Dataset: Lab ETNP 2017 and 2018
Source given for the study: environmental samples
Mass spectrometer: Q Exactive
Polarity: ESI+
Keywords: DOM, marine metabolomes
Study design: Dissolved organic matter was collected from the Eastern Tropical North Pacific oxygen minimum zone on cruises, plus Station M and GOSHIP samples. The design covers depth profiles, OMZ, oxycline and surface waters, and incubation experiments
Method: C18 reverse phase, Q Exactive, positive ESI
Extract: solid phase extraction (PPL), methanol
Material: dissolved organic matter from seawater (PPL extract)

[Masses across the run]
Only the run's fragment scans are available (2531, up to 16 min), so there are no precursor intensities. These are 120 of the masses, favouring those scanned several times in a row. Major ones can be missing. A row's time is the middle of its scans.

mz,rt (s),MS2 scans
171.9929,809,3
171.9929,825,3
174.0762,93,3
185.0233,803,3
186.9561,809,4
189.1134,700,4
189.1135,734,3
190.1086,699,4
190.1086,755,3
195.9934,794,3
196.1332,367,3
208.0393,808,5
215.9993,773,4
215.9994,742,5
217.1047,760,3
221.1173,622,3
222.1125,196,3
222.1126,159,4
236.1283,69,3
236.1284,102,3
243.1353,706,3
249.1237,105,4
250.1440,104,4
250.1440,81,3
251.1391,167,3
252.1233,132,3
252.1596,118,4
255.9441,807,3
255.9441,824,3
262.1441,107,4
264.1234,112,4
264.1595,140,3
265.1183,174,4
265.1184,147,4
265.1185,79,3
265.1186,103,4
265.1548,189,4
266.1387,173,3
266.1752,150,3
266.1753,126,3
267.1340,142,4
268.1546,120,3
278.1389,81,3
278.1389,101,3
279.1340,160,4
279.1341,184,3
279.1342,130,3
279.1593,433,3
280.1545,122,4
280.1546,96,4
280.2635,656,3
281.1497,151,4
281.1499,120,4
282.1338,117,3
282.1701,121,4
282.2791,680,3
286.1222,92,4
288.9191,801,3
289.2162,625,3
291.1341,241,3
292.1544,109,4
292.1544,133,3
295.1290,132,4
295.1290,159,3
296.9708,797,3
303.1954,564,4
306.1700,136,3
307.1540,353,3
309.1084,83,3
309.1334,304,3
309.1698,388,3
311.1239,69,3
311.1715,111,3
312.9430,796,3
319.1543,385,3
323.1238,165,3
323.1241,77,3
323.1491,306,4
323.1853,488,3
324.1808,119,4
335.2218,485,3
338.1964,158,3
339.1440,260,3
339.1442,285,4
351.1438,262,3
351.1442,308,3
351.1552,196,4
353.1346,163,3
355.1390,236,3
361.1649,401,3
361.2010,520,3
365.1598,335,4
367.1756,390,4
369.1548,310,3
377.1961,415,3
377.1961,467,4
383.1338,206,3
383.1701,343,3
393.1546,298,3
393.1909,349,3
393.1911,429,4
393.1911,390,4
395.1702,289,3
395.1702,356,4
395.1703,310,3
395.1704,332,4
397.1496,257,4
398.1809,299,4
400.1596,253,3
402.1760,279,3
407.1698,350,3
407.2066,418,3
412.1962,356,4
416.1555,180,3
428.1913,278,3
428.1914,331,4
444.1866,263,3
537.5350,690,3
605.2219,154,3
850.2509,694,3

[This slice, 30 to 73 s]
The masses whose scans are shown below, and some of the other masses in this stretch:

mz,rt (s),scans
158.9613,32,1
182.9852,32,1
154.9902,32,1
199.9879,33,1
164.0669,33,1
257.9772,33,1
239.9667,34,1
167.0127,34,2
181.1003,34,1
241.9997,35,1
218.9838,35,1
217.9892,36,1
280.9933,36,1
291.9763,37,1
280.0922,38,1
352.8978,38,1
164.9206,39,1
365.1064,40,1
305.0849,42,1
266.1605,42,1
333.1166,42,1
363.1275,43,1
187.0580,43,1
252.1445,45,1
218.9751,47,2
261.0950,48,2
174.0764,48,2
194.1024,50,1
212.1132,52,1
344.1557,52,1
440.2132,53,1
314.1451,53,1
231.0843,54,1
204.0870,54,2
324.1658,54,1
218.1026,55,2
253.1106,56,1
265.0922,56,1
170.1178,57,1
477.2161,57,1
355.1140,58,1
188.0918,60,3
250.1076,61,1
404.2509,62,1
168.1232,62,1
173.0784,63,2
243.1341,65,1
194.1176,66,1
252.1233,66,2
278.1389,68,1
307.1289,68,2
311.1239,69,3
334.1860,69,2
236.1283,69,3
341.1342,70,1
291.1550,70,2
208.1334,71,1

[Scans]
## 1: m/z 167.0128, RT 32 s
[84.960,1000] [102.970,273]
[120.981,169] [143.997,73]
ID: Likely inorganic or metal-containing ion. Confidence 0.80.

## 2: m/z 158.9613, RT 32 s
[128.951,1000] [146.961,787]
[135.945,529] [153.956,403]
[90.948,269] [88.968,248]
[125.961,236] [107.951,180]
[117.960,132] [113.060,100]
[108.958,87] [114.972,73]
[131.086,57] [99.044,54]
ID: Likely salt cluster ion. Confidence 0.80.

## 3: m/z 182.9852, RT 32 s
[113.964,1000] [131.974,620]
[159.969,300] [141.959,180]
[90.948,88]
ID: Likely inorganic or metal-containing ion. Confidence 0.80.

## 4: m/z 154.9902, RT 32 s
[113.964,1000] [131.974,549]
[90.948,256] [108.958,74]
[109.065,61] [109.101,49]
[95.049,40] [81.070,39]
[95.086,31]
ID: Likely iron adduct ion: FeC4H7N2O+. Confidence 0.92.

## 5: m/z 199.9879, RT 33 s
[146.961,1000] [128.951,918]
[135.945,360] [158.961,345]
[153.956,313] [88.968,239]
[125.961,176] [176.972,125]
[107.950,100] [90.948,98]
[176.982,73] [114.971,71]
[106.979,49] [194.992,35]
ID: Likely inorganic or metal-containing ion. Confidence 0.80.

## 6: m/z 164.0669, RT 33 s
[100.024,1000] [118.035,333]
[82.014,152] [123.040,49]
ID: Likely magnesium adduct ion: MgC6H10N3O+. Confidence 0.56.

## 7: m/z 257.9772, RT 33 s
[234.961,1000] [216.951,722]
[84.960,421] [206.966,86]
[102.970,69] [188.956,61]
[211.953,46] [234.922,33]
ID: Likely inorganic or metal-containing ion. Confidence 0.80.

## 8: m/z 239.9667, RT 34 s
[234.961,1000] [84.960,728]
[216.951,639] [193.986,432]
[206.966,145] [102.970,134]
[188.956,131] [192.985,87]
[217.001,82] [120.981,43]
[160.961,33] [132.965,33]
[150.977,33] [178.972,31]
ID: Likely inorganic or metal-containing ion. Confidence 0.80.

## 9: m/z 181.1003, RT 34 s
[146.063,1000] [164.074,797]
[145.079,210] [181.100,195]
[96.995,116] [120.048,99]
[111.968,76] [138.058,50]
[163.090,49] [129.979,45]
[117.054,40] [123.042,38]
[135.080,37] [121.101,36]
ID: Ion C6H17N2O2S+, likely [M+H]+ of C6H16N2O2S; structure open. Confidence 0.76.
Fragment ions:
120.048 C4H10NOS+ (loss of C2H7NO)
138.058 C4H12NO2S+ (loss of C2H5N)
145.079 C6H13N2S+ (loss of 2 H2O)
146.063 C6H12NOS+ (loss of H2O + NH3)
163.090 C6H15N2OS+ (loss of H2O)
164.074 C6H14NO2S+ (loss of NH3)
181.100 C6H17N2O2S+ precursor

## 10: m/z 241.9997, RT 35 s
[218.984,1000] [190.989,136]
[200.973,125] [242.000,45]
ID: Likely inorganic or metal-containing ion. Confidence 0.80.

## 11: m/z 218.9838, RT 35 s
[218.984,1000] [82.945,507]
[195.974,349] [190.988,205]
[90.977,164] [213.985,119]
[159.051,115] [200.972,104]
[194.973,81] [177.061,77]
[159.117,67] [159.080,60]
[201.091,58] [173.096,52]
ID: Likely inorganic or metal-containing ion. A better scan would help confirm this. Confidence 0.78.

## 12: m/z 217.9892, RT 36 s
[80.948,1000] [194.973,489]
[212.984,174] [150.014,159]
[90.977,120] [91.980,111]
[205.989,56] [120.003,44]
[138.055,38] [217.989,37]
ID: Likely inorganic or metal-containing ion. Confidence 0.80.

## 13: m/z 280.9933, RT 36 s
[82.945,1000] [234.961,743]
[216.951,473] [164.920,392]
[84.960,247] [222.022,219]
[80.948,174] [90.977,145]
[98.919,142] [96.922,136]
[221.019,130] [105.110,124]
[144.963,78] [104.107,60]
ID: Likely inorganic or metal-containing ion. Confidence 0.80.

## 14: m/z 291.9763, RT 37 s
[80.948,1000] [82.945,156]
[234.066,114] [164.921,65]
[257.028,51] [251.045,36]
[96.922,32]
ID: Likely inorganic or metal-containing ion. Confidence 0.80.

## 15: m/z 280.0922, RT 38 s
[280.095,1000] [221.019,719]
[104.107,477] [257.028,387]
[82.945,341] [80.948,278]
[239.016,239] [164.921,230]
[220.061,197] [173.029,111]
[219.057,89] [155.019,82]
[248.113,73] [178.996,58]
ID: Neutral losses: C3H9N to 221.019.

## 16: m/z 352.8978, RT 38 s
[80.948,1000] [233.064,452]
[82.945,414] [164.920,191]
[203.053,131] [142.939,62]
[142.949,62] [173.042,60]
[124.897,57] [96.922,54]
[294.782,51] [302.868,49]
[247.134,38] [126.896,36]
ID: Likely inorganic or metal-containing ion. Confidence 0.80.

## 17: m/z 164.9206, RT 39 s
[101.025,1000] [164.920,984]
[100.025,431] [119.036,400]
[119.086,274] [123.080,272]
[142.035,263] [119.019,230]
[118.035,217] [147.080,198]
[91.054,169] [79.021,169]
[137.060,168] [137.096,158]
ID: No annotation.

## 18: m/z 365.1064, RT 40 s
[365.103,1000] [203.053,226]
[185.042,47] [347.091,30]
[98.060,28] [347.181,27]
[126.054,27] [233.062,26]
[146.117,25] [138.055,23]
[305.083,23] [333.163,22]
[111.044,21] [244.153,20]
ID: Neutral losses: C6H10O5 to 203.053, C6H12O6 to 185.042. Fragments with one fitting formula: 146.117 C7H16NO2+, 138.055 C7H8NO2+, 111.044 C6H7O2+, 98.060 C5H8NO+. Ranked ion formulas (unconfirmed): C19H17N4O2S+ 0.12.

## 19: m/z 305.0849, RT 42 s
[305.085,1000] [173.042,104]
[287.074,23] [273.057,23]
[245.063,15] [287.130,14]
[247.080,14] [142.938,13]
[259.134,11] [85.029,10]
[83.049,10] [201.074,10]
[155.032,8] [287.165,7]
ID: Neutral losses: H2O to 287.074, C2H4O2 to 245.063, C5H8O4 to 173.042. Fragments with one fitting formula: 85.029 C4H5O2+, 83.049 C5H7O+. Ranked ion formulas (unconfirmed): C16H17O4S+ 0.48; C10H18NaO9+ 0.44.

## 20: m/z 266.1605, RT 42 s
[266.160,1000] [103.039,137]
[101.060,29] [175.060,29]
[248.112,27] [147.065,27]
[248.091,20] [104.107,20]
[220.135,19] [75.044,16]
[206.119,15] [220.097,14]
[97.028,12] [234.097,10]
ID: Neutral losses: C6H10O5 to 104.107. Fragments with one fitting formula: 147.065 C6H11O4+, 104.107 C5H14NO+, 103.039 C4H7O3+, 101.060 C5H9O2+, 75.044 C3H7O2+. Ranked ion formulas (unconfirmed): C11H24NO6+ 0.09.

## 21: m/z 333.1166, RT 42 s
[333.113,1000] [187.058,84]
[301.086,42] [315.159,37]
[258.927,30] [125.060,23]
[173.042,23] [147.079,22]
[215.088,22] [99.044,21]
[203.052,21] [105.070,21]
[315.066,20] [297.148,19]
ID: Fragments with one fitting formula: 125.060 C7H9O2+, 105.070 C8H9+, 99.044 C5H7O2+.

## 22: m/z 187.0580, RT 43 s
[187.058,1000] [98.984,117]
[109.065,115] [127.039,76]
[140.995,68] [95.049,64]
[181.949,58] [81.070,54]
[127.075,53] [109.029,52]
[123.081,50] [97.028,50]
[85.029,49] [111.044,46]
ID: Tentative composition C6H12NaO5+. A better scan would help confirm this.

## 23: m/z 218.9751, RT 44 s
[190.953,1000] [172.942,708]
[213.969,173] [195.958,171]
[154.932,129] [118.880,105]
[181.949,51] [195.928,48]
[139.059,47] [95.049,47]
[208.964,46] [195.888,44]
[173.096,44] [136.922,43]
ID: Likely inorganic or metal-containing ion. Confidence 0.80.

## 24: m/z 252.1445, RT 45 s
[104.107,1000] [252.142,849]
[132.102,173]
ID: Fragments with one fitting formula: 132.102 C6H14NO2+, 104.107 C5H14NO+. Commonly read as 104.107 (choline), though other structures fit. Ranked ion formulas (unconfirmed): C10H22NO6+ 0.80.

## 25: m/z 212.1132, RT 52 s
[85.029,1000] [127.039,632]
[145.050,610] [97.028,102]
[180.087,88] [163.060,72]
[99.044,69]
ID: Tentatively Methyl beta-galactoside, COC1OC(CO)C(O)C(O)C1O or a related isomer (C7H14O6, [M+NH4]+). Confidence 0.50.
Fragment ions:
85.029 C4H5O2+
97.028 C5H5O2+
99.044 C5H7O2+
127.039 C6H7O3+
145.050 C6H9O4+
163.060 C6H11O5+
180.087 C6H14NO5+ (loss of CH4O)

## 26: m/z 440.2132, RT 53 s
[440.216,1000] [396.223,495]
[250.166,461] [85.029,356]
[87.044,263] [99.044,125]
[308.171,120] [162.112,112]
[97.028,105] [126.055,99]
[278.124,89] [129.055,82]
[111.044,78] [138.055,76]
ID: Neutral losses: CO2 to 396.223, C5H8O4 to 308.171. Ranked ion formulas (unconfirmed): C18H34NO11+ 0.86. If C18H34NO11+: peaks explained: 396.223 C17H34NO9+, 308.171 C13H26NO7+, 278.124 C11H20NO7+, 250.166 C11H24NO5+, 162.112 C7H16NO3+, 129.055 C6H9O3+, 111.044 C6H7O2+, 99.044 C5H7O2+, 97.028 C5H5O2+, 87.044 C4H7O2+, 85.029 C4H5O2+.

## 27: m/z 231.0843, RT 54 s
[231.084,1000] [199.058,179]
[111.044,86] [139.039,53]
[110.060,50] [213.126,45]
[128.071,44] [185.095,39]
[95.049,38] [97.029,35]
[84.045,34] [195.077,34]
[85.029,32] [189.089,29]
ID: Neutral losses: CH4O to 199.058. Fragments with one fitting formula: 128.071 C6H10NO2+, 110.060 C6H8NO+, 95.049 C6H7O+, 84.045 C4H6NO+. Commonly read as 84.045 (glutamate or glutamine fragment), though other structures fit.

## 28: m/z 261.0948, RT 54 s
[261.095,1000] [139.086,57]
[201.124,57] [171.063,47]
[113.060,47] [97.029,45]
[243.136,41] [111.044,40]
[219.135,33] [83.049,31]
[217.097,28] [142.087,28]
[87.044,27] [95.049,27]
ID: Tentative composition C9H18NaO7+. A better scan would help confirm this.

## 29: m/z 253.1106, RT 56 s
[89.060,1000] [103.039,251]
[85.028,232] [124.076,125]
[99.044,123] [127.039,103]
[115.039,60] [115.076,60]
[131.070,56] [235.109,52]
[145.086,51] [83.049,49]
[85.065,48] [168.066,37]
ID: Fragments with one fitting formula: 131.070 C6H11O3+, 124.076 C7H10NO+, 115.076 C6H11O2+, 103.039 C4H7O3+, 89.060 C4H9O2+. Commonly read as 89.060 (polyethylene glycol unit), though other structures fit. Ranked ion formulas (unconfirmed): C10H21O5S+ 0.22.

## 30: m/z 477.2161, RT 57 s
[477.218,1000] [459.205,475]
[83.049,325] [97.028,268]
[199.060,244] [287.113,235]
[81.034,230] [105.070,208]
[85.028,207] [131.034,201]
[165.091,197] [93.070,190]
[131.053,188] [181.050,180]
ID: Neutral losses: H2O to 459.205. Fragments with one fitting formula: 131.034 C5H7O4+, 105.070 C8H9+, 97.028 C5H5O2+, 93.070 C7H9+, 85.028 C4H5O2+, 83.049 C5H7O+, 81.034 C5H5O+. Ranked ion formulas (unconfirmed): C23H33N4O5S+ 0.09; C22H37O9S+ 0.09.

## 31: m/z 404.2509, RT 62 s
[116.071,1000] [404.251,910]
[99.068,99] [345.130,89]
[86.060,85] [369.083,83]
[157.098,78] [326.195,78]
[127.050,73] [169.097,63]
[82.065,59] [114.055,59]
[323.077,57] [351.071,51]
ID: Fragments with one fitting formula: 169.097 C8H13N2O2+, 127.050 C5H7N2O2+, 116.071 C5H10NO2+, 114.055 C5H8NO2+, 86.060 C4H8NO+, 82.065 C5H8N+.

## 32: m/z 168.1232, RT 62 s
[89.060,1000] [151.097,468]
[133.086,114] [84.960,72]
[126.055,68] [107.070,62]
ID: [M+NH4]+ of C6H14O4, probably Triethylene glycol, OCCOCCOCCO. Confidence 0.80. Likely class: Organooxygen compounds.
Structure candidates for C6H14O4 [M+NH4]+, most likely first:
Triethylene glycol, OCCOCCOCCO 80%
something else 20%
Fragment ions:
89.060 C4H9O2+
107.070 C4H11O3+ (loss of C2H7NO)
151.097 C6H15O4+ (loss of NH3)

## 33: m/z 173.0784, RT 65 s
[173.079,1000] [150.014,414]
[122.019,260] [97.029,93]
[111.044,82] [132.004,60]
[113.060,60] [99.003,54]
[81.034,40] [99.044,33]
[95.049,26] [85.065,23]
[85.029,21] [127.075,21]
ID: Appears at about the same time as scan 32, and together they fit one molecule, C6H14O4, as [M+NH4]+ there and [M+Na]+ here. So this ion is probably C6H14NaO4+.

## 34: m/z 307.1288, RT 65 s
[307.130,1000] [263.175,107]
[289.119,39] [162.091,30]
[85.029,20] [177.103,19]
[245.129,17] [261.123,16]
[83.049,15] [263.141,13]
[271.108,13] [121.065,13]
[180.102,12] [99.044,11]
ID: Composition C15H19N2O5+; not identified further. A better scan would help confirm this. Confidence 0.96.
Fragment ions:
83.049 C5H7O+
85.029 C4H5O2+
99.044 C5H7O2+
121.065 C8H9O+
162.091 C10H12NO+
177.103 C10H13N2O+
180.102 C10H14NO2+
245.129 C14H17N2O2+ (loss of CH2O3)
261.123 C14H17N2O3+ (loss of CH2O2)
271.108 C15H15N2O3+ (loss of 2 H2O)
289.119 C15H17N2O4+ (loss of H2O)
307.130 C15H19N2O5+ precursor

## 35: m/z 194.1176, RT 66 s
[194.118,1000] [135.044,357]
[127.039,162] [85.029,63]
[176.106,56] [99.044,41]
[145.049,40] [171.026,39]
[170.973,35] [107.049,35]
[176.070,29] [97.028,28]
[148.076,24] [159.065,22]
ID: Neutral losses: H2O to 176.106, C3H9N to 135.044. Fragments with one fitting formula: 107.049 C7H7O+, 99.044 C5H7O2+, 97.028 C5H5O2+, 85.029 C4H5O2+.

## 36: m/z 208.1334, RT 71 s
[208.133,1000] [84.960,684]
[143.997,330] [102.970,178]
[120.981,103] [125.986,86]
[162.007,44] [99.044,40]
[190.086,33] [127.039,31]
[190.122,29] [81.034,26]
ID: Tentative composition C12H18NO2+. Much of the strong signal is not assigned to this ion.

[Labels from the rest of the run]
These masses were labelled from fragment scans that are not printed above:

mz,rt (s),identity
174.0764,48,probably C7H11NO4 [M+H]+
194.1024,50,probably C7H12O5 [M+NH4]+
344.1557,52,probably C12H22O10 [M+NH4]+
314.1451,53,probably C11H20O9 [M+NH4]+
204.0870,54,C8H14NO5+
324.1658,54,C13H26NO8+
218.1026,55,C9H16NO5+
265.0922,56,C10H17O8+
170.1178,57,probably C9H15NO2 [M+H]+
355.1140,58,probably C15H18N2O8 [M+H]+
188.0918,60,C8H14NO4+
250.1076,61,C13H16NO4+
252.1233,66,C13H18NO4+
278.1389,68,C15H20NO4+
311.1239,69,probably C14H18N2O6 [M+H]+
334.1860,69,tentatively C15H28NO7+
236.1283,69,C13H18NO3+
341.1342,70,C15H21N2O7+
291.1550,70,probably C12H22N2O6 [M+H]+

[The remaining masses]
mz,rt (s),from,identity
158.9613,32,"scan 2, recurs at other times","probably a salt cluster ion (perhaps background, or a peak's tail)"
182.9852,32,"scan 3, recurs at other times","probably an inorganic or metal-containing ion (perhaps background, or a peak's tail)"
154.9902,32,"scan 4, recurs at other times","probably an iron adduct ion (perhaps background, or a peak's tail)"
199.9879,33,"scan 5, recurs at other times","probably an inorganic or metal-containing ion (perhaps background, or a peak's tail)"
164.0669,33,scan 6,probably a magnesium adduct ion
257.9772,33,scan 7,probably an inorganic or metal-containing ion
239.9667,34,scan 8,probably an inorganic or metal-containing ion
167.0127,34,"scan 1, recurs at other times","probably an inorganic or metal-containing ion (perhaps background, or a peak's tail)"
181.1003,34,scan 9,probably C6H16N2O2S [M+H]+
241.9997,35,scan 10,probably an inorganic or metal-containing ion
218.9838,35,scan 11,probably an inorganic or metal-containing ion
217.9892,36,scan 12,probably an inorganic or metal-containing ion
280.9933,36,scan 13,probably an inorganic or metal-containing ion
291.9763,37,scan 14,probably an inorganic or metal-containing ion
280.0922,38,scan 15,not assigned
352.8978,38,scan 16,probably an inorganic or metal-containing ion
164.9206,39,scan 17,not assigned
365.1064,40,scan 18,not assigned
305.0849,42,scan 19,not assigned
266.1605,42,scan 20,not assigned
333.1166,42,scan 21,not assigned
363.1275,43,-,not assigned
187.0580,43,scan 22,tentatively C6H12NaO5+
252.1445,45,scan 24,not assigned
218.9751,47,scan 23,probably an inorganic or metal-containing ion
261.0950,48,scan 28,tentatively C9H18NaO7+
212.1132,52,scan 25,"tentatively Methyl beta-galactoside or an isomer, C7H14O6 [M+NH4]+"
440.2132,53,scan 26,not assigned
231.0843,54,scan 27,not assigned
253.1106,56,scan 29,not assigned
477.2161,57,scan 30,not assigned
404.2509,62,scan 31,not assigned
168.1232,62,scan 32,"likely Triethylene glycol, C6H14O4 [M+NH4]+, usually a lab contaminant"
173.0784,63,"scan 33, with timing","probably [M+Na]+ of the molecule that gives 168.1232 (likely Triethylene glycol), usually a lab contaminant"
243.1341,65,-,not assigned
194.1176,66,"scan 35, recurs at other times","not assigned (perhaps background, or a peak's tail)"
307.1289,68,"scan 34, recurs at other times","probably C15H19N2O5+ (perhaps background, or a peak's tail)"
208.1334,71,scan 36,tentatively C12H18NO2+ (the spectrum may be mixed)

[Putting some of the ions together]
- At 62 s, 2 masses probably come from one molecule, likely Triethylene glycol (C6H14O4), usually a lab contaminant: 168.1232 [M+NH4]+ and 173.0784 [M+Na]+.